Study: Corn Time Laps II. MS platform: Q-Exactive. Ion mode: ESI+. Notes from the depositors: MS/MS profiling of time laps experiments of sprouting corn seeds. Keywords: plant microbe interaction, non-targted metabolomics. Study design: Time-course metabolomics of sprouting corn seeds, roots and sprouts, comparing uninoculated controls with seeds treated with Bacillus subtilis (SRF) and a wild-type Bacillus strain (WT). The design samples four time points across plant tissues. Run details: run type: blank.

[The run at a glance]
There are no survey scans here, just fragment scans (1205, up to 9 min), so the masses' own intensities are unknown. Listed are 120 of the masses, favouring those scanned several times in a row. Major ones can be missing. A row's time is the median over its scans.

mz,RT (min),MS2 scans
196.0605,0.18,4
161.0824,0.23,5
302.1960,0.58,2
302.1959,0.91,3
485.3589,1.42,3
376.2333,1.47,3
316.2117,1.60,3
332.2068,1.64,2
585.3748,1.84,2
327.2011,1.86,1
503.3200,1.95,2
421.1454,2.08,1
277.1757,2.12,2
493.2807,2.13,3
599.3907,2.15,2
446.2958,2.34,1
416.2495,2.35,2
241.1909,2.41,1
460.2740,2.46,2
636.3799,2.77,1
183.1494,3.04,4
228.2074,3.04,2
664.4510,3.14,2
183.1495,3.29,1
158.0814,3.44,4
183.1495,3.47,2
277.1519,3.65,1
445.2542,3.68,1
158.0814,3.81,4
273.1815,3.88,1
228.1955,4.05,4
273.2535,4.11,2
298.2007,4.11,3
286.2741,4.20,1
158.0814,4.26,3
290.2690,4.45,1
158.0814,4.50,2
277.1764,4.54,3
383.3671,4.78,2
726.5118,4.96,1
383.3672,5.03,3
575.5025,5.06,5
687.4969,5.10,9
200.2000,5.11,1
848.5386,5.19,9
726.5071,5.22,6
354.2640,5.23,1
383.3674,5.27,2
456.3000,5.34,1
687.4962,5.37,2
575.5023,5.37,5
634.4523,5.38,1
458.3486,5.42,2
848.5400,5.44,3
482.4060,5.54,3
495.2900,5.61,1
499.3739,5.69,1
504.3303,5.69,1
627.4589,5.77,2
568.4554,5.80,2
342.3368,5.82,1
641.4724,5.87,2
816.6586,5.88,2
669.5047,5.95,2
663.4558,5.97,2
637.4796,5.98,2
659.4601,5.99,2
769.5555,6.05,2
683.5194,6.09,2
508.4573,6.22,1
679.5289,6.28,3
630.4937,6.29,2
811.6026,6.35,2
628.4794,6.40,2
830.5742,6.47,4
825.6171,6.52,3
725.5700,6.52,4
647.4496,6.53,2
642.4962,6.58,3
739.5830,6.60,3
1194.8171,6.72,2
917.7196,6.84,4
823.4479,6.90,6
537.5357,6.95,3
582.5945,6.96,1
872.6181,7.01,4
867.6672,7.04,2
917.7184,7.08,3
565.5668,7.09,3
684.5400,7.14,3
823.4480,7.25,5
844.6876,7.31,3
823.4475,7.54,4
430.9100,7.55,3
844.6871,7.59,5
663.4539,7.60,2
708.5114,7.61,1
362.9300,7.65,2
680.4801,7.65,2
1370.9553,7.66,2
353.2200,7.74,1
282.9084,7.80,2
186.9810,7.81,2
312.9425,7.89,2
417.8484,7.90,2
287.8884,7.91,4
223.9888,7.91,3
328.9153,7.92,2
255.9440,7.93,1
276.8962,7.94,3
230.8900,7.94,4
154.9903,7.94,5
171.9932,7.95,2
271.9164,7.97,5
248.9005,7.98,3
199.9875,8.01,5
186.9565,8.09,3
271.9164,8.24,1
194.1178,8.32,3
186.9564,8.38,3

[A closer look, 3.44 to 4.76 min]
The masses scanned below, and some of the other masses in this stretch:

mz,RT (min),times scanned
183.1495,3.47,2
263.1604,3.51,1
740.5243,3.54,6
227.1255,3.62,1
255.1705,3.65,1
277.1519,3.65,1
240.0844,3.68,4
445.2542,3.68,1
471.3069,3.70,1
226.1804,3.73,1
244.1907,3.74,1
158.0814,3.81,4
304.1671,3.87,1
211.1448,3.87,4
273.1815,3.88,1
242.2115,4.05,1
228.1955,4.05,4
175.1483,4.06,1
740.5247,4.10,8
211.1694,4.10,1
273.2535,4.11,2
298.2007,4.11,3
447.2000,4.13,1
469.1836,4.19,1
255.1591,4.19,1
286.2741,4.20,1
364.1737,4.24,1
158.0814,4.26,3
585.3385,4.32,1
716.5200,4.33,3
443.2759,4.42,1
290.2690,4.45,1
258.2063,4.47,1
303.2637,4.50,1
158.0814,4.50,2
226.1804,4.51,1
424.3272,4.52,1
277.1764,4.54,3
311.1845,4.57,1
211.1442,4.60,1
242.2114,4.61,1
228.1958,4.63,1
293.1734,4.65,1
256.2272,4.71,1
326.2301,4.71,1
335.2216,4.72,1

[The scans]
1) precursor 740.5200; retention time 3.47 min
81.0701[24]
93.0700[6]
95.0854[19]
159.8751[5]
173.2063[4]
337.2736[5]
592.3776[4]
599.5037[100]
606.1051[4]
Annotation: Lipid: PE 36:4 (C41H74NO8P, [M+H]+). Sum composition; the individual chains are not resolved.
Peak assignments: 599.5037: C39H67O4+; 337.2736: C21H37O3+; 95.0854: C7H11+; 93.0700: C7H9+; 81.0701: C6H9+

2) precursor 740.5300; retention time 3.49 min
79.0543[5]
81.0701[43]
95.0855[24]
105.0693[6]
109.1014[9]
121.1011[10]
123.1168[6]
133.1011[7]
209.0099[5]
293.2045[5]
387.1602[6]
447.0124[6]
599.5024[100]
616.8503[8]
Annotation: The ion is C41H75NO8P+. Estimated probability 1.00. Class: Glycerophospholipids.
Peak assignments: 599.5024: C39H67O4+; 133.1011: C10H13+; 123.1168: C9H15+; 121.1011: C9H13+; 109.1014: C8H13+; 105.0693: C8H9+; 95.0855: C7H11+; 81.0701: C6H9+; 79.0543: C6H7+

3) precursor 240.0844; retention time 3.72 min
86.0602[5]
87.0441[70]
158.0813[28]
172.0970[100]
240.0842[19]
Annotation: C9H15NNaO5+; most likely C9H15NO5 as [M+Na]+. No structure assigned. Estimated probability 0.92. Class: Carboxylic acids and derivatives. Another ion of the same compound would help confirm this.
Peak assignments: 240.0842: C9H15NNaO5+ precursor; 172.0970: C8H14NO3+ loss of CHNaO2; 158.0813: C7H12NO3+ loss of C2H3NaO2; 87.0441: C4H7O2+; 86.0602: C4H8NO+

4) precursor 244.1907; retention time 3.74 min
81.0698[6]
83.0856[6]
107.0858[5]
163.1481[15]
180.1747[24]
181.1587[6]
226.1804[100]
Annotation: C13H26NO3+; most likely C13H25NO3 as [M+H]+. No structure assigned. Estimated probability 0.98. Class: Fatty Acyls.
Chance of each structure for C13H25NO3 [M+H]+: 13-amino-13-oxotridecanoic acid, NC(=O)CCCCCCCCCCCC(=O)O (in silico): 21%; none of these: 79%
Peak assignments: 226.1804: C13H24NO2+ loss of H2O; 181.1587: C12H21O+ loss of CH5NO2; 180.1747: C12H22N+ loss of CH2O2 + H2O; 163.1481: C12H19+; 107.0858: C8H11+; 83.0856: C6H11+; 81.0698: C6H9+

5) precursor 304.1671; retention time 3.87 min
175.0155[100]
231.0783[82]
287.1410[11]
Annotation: C14H27NO4P+; most likely C14H23O4P as [M+NH4]+. No structure assigned. Estimated probability 0.97.
Chance of each structure for C14H23O4P [M+NH4]+: dibutyl phenyl phosphate, CCCCOP(=O)(OCCCC)Oc1ccccc1: 10%; (2,4-ditert-butylphenyl) dihydrogen phosphate, CC(C)(C)c1ccc(OP(=O)(O)O)c(C(C)(C)C)c1: 9%; (3,5-ditert-butylphenyl) dihydrogen phosphate, CC(C)(C)c1cc(OP(=O)(O)O)cc(C(C)(C)C)c1: 5%; none of these: 76%
Peak assignments: 287.1410: C14H24O4P+ loss of NH3; 231.0783: C10H16O4P+ loss of C4H11N; 175.0155: C6H8O4P+

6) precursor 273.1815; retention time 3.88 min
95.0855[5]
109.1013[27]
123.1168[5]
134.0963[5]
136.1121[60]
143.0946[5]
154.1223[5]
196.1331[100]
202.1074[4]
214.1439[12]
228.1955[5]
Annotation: C13H25N2O4+; most likely C13H21NO4 as [M+NH4]+. No structure assigned. Estimated probability 0.95.
Peak assignments: 214.1439: C11H20NO3+ loss of C2H5NO; 202.1074: C9H16NO4+ loss of C4H9N; 196.1331: C11H18NO2+ loss of C2H7NO2; 154.1223: C9H16NO+; 136.1121: C9H14N+; 134.0963: C9H12N+; 123.1168: C9H15+; 109.1013: C8H13+; 95.0855: C7H11+

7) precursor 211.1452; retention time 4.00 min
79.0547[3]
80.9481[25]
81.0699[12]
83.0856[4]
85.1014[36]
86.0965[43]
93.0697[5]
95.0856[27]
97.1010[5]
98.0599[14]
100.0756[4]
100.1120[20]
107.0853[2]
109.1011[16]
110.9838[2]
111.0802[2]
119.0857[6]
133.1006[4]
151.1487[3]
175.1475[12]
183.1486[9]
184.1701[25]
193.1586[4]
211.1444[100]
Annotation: The ion is C11H19N2O2+. Estimated probability 0.94. Class: Carboxylic acids and derivatives.
Peak assignments: 211.1444: C11H19N2O2+ precursor; 183.1486: C10H19N2O+ loss of CO; 133.1006: C10H13+ loss of CH6N2O2; 119.0857: C9H11+ loss of C2H8N2O2; 111.0802: C7H11O+; 109.1011: C8H13+; 107.0853: C8H11+; 100.1120: C6H14N+; 100.0756: C5H10NO+; 98.0599: C5H8NO+; 97.1010: C7H13+; 95.0856: C7H11+; 93.0697: C7H9+; 86.0965: C5H12N+; 85.1014: C6H13+; 83.0856: C6H11+; 81.0699: C6H9+; 79.0547: C6H7+

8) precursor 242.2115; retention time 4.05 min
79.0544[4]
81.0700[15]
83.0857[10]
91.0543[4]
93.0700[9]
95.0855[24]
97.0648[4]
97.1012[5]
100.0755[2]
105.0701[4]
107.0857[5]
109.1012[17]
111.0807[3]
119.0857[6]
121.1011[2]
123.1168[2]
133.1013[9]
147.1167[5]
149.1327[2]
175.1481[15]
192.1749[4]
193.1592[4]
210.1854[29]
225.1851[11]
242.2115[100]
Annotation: The ion is C14H28NO2+. Estimated probability 1.00.
Peak assignments: 242.2115: C14H28NO2+ precursor; 225.1851: C14H25O2+ loss of NH3; 210.1854: C13H24NO+ loss of CH4O; 193.1592: C13H21O+; 192.1749: C13H22N+; 175.1481: C13H19+; 149.1327: C11H17+; 147.1167: C11H15+; 133.1013: C10H13+; 123.1168: C9H15+; 121.1011: C9H13+; 119.0857: C9H11+; 111.0807: C7H11O+; 109.1012: C8H13+; 107.0857: C8H11+; 105.0701: C8H9+; 100.0755: C5H10NO+; 97.1012: C7H13+; 97.0648: C6H9O+; 95.0855: C7H11+; 93.0700: C7H9+; 91.0543: C7H7+; 83.0857: C6H11+; 81.0700: C6H9+; 79.0544: C6H7+

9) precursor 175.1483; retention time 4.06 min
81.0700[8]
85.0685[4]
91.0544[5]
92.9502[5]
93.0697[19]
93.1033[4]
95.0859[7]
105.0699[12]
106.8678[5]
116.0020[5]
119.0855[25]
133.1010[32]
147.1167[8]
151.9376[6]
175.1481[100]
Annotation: The ion is C13H19+. Estimated probability 1.00.
Chance of each structure for C13H20O [M+H-H2O]+: 2,5,5-trimethyl-1,3,6,7-tetrahydronaphthalen-2-ol, CC1(O)CC=C2C(=CCCC2(C)C)C1: 12%; CC1=CC2=CC(O)CC(C)(C)C2CC1 (in silico): 3%; none of these: 85%
Peak assignments: 175.1481: C13H19+ precursor; 147.1167: C11H15+ loss of C2H4; 133.1010: C10H13+ loss of C3H6; 119.0855: C9H11+ loss of C4H8; 105.0699: C8H9+ loss of C5H10; 95.0859: C7H11+ loss of C6H8; 93.0697: C7H9+ loss of C6H10; 91.0544: C7H7+ loss of C6H12; 81.0700: C6H9+ loss of C7H10

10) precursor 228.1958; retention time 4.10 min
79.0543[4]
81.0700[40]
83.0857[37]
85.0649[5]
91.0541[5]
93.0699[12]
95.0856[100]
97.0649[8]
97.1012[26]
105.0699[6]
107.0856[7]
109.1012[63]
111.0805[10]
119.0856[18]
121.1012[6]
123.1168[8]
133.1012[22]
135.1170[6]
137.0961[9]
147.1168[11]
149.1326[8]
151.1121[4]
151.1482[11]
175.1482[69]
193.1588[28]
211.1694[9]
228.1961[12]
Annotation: The ion is C13H26NO2+. Estimated probability 1.00. Class: Fatty Acyls.
Peak assignments: 228.1961: C13H26NO2+ precursor; 211.1694: C13H23O2+ loss of NH3; 193.1588: C13H21O+ loss of H2O + NH3; 175.1482: C13H19+ loss of 2 H2O + NH3; 151.1482: C11H19+ loss of C2H7NO2; 151.1121: C10H15O+; 149.1326: C11H17+; 147.1168: C11H15+; 135.1170: C10H15+; 133.1012: C10H13+; 123.1168: C9H15+; 121.1012: C9H13+; 119.0856: C9H11+; 111.0805: C7H11O+; 109.1012: C8H13+; 107.0856: C8H11+; 105.0699: C8H9+; 97.1012: C7H13+; 97.0649: C6H9O+; 95.0856: C7H11+; 93.0699: C7H9+; 91.0541: C7H7+; 85.0649: C5H9O+; 83.0857: C6H11+; 81.0700: C6H9+; 79.0543: C6H7+

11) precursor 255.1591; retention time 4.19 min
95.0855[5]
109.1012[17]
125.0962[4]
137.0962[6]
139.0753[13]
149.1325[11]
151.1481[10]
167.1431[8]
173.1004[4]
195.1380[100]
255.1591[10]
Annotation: The ion is C14H23O4+. Estimated probability 0.99.
Peak assignments: 255.1591: C14H23O4+ precursor; 195.1380: C12H19O2+ loss of C2H4O2; 167.1431: C11H19O+ loss of C3H4O3; 151.1481: C11H19+; 149.1325: C11H17+; 139.0753: C8H11O2+; 137.0962: C9H13O+; 125.0962: C8H13O+; 109.1012: C8H13+; 95.0855: C7H11+

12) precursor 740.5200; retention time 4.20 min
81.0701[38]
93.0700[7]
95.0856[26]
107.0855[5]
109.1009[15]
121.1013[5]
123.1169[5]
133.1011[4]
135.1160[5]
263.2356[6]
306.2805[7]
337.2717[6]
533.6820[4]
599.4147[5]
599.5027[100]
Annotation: PE 36:4, C41H74NO8P, [M+H]+; phosphatidylethanolamine by its class-specific fragments.
Peak assignments: 599.5027: C39H67O4+; 337.2717: C21H37O3+; 306.2805: C20H36NO+; 263.2356: C18H31O+; 135.1160: C10H15+; 133.1011: C10H13+; 123.1169: C9H15+; 121.1013: C9H13+; 109.1009: C8H13+; 107.0855: C8H11+; 95.0856: C7H11+; 93.0700: C7H9+; 81.0701: C6H9+

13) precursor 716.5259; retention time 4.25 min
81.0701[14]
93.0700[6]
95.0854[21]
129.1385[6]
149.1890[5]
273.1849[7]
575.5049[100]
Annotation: PE 34:2, C39H74NO8P, [M+H]+; phosphatidylethanolamine by its class-specific fragments.
Peak assignments: 575.5049: C37H67O4+; 273.1849: C18H25O2+; 95.0854: C7H11+; 93.0700: C7H9+; 81.0701: C6H9+

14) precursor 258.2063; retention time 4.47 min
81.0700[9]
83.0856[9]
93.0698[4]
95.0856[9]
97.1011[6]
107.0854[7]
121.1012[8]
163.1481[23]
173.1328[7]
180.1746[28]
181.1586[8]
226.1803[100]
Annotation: C14H28NO3+; most likely C14H27NO3 as [M+H]+. No structure assigned. Estimated probability 0.99. Class: Fatty Acyls.
Chance of each structure for C14H27NO3 [M+H]+: COC(=O)CCCCCCCCCCCC(N)=O (in silico): 9%; 14-amino-14-oxotetradecanoic acid, NC(=O)CCCCCCCCCCCCC(=O)O (in silico): 3%; none of these: 88%
Peak assignments: 226.1803: C13H24NO2+ loss of CH4O; 181.1586: C12H21O+ loss of C2H7NO2; 180.1746: C12H22N+ loss of C2H6O3; 173.1328: C13H17+; 163.1481: C12H19+; 121.1012: C9H13+; 107.0854: C8H11+; 97.1011: C7H13+; 95.0856: C7H11+; 93.0698: C7H9+; 83.0856: C6H11+; 81.0700: C6H9+

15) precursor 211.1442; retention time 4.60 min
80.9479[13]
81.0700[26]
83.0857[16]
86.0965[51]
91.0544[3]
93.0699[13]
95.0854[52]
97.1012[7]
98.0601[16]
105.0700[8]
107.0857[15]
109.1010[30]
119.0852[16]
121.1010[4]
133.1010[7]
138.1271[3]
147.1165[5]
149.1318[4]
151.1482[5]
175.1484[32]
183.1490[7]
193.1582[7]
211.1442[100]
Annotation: The ion is C11H19N2O2+. Estimated probability 0.99.
Peak assignments: 211.1442: C11H19N2O2+ precursor; 183.1490: C10H19N2O+ loss of CO; 138.1271: C9H16N+ loss of C2H3NO2; 133.1010: C10H13+ loss of CH6N2O2; 121.1010: C9H13+ loss of C2H6N2O2; 119.0852: C9H11+ loss of C2H8N2O2; 109.1010: C8H13+; 107.0857: C8H11+; 105.0700: C8H9+; 98.0601: C5H8NO+; 97.1012: C7H13+; 95.0854: C7H11+; 93.0699: C7H9+; 91.0544: C7H7+; 86.0965: C5H12N+; 83.0857: C6H11+; 81.0700: C6H9+

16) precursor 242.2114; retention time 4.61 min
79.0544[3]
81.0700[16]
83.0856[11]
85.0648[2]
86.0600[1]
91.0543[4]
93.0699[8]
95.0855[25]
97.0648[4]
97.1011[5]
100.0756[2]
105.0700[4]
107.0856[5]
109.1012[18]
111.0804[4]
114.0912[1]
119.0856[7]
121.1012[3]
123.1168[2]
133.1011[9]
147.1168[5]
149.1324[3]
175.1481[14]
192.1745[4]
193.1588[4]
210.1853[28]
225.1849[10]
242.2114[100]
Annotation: The ion is C14H28NO2+. Estimated probability 1.00.
Peak assignments: 242.2114: C14H28NO2+ precursor; 225.1849: C14H25O2+ loss of NH3; 210.1853: C13H24NO+ loss of CH4O; 193.1588: C13H21O+; 192.1745: C13H22N+; 175.1481: C13H19+; 149.1324: C11H17+; 147.1168: C11H15+; 133.1011: C10H13+; 123.1168: C9H15+; 121.1012: C9H13+; 119.0856: C9H11+; 114.0912: C6H12NO+; 111.0804: C7H11O+; 109.1012: C8H13+; 107.0856: C8H11+; 105.0700: C8H9+; 100.0756: C5H10NO+; 97.1011: C7H13+; 97.0648: C6H9O+; 95.0855: C7H11+; 93.0699: C7H9+; 91.0543: C7H7+; 86.0600: C4H8NO+; 85.0648: C5H9O+; 83.0856: C6H11+; 81.0700: C6H9+; 79.0544: C6H7+

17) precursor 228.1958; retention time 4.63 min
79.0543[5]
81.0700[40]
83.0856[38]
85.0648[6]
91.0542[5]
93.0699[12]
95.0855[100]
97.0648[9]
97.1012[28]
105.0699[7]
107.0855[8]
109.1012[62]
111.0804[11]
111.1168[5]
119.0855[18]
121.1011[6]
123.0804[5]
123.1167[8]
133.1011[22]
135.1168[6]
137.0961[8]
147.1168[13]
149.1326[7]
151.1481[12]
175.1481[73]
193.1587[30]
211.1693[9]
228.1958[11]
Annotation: The ion is C13H26NO2+. Estimated probability 1.00. Class: Fatty Acyls.
Peak assignments: 228.1958: C13H26NO2+ precursor; 211.1693: C13H23O2+ loss of NH3; 193.1587: C13H21O+ loss of H2O + NH3; 175.1481: C13H19+ loss of 2 H2O + NH3; 151.1481: C11H19+ loss of C2H7NO2; 149.1326: C11H17+; 147.1168: C11H15+; 135.1168: C10H15+; 133.1011: C10H13+; 123.1167: C9H15+; 123.0804: C8H11O+; 121.1011: C9H13+; 119.0855: C9H11+; 111.1168: C8H15+; 111.0804: C7H11O+; 109.1012: C8H13+; 107.0855: C8H11+; 105.0699: C8H9+; 97.1012: C7H13+; 97.0648: C6H9O+; 95.0855: C7H11+; 93.0699: C7H9+; 91.0542: C7H7+; 85.0648: C5H9O+; 83.0856: C6H11+; 81.0700: C6H9+; 79.0543: C6H7+

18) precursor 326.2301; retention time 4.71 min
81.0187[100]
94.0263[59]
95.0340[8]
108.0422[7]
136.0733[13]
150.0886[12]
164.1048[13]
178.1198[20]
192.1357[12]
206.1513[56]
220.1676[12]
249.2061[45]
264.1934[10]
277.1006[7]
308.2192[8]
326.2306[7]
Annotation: Ion formula probably C16H33NNaO4+. Estimated probability 0.53.
Peak assignments: 326.2306: C16H33NNaO4+ precursor; 308.2192: C16H31NNaO3+ loss of H2O; 264.1934: C14H27NNaO2+ loss of C2H6O2; 249.2061: C13H29O4+ loss of C3H4NNa; 220.1676: C12H23NNaO+; 206.1513: C11H21NNaO+; 192.1357: C10H19NNaO+; 178.1198: C9H17NNaO+; 164.1048: C8H15NNaO+; 150.0886: C7H13NNaO+; 136.0733: C6H11NNaO+; 108.0422: C4H7NNaO+; 95.0340: C2H7O4+; 94.0263: C3H5NNaO+

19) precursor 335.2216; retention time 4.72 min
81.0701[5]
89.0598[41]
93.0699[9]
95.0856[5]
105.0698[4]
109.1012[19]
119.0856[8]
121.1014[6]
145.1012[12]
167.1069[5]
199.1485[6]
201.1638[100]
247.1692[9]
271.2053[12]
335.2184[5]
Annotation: C20H31O4+; most likely C20H30O4 as [M+H]+. No structure assigned. Estimated probability 0.96.
Chance of each structure for C20H30O4 [M+H]+: CC(C)C1(O)C=C2C(=O)CC3C(C)(C(=O)O)CCCC3(C)C2CC1: 8%; CC1(C(=O)O)CCCC2(C)C3CC4OC(C)(C)C4(O)C=C3CCC12: 4%; none of these: 88%
Peak assignments: 335.2184: C20H31O4+ precursor; 271.2053: C19H27O+ loss of CH2O2 + H2O; 247.1692: C16H23O2+ loss of C4H8O2; 201.1638: C15H21+; 199.1485: C15H19+; 167.1069: C10H15O2+; 145.1012: C11H13+; 121.1014: C9H13+; 119.0856: C9H11+; 109.1012: C8H13+; 105.0698: C8H9+; 95.0856: C7H11+; 93.0699: C7H9+; 81.0701: C6H9+

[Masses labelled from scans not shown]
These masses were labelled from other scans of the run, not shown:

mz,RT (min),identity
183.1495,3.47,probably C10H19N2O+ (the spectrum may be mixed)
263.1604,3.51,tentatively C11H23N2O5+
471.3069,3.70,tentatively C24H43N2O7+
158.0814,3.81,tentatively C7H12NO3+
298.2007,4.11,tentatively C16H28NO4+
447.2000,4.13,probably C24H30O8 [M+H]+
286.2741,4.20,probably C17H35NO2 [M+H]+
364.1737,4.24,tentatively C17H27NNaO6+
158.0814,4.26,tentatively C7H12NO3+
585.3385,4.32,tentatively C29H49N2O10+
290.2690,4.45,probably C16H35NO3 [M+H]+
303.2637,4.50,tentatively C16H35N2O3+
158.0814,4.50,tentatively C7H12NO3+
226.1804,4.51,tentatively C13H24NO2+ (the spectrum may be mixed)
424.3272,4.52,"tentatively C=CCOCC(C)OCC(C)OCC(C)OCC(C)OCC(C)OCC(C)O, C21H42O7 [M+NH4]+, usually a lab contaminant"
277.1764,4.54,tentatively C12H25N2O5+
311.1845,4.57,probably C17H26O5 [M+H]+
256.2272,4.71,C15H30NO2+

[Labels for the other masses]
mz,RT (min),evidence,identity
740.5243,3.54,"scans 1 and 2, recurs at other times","PE 36:4, C41H74NO8P [M+H]+ (perhaps background, or a peak's tail)"
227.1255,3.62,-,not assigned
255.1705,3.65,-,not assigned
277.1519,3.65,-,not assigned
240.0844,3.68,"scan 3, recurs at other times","probably C9H15NO5 [M+Na]+ (perhaps background, or a peak's tail)"
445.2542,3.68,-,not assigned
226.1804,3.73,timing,probably [M+H-H2O]+ of the molecule that gives 244.1907 (C13H25NO3)
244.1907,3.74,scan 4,probably C13H25NO3 [M+H]+
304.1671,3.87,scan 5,probably C14H23O4P [M+NH4]+
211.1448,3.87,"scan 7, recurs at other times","C11H19N2O2+ (perhaps background, or a peak's tail)"
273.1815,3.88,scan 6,probably C13H21NO4 [M+NH4]+
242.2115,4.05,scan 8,C14H28NO2+
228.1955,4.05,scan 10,C13H26NO2+
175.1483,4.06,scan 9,C13H19+
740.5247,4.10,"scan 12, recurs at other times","PE 36:4, C41H74NO8P [M+H]+ (perhaps background, or a peak's tail)"
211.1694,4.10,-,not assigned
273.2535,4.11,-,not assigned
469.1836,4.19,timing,probably [M+Na]+ of the molecule that gives 447.2000 (C24H30O8)
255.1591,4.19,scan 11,C14H23O4+
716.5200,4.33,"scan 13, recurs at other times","PE 34:2, C39H74NO8P [M+H]+ (perhaps background, or a peak's tail)"
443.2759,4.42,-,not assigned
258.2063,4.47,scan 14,probably C14H27NO3 [M+H]+
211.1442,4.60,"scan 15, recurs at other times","C11H19N2O2+ (perhaps background, or a peak's tail)"
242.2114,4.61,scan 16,C14H28NO2+
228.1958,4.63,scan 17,C13H26NO2+
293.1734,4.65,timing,probably [M+H-H2O]+ of the molecule that gives 311.1845 (C17H26O5)
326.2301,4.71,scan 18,tentatively C16H33NNaO4+
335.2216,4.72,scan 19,probably C20H30O4 [M+H]+

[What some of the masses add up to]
- At 3.74 min, 2 masses probably come from one molecule, C13H25NO3: 244.1907 [M+H]+ and 226.1804 [M+H-H2O]+.
- At 4.13 min, 2 masses probably come from one molecule, C24H30O8: 447.2000 [M+H]+ and 469.1836 [M+Na]+.
- At 4.57 min, 2 masses probably come from one molecule, C17H26O5: 311.1845 [M+H]+ and 293.1734 [M+H-H2O]+.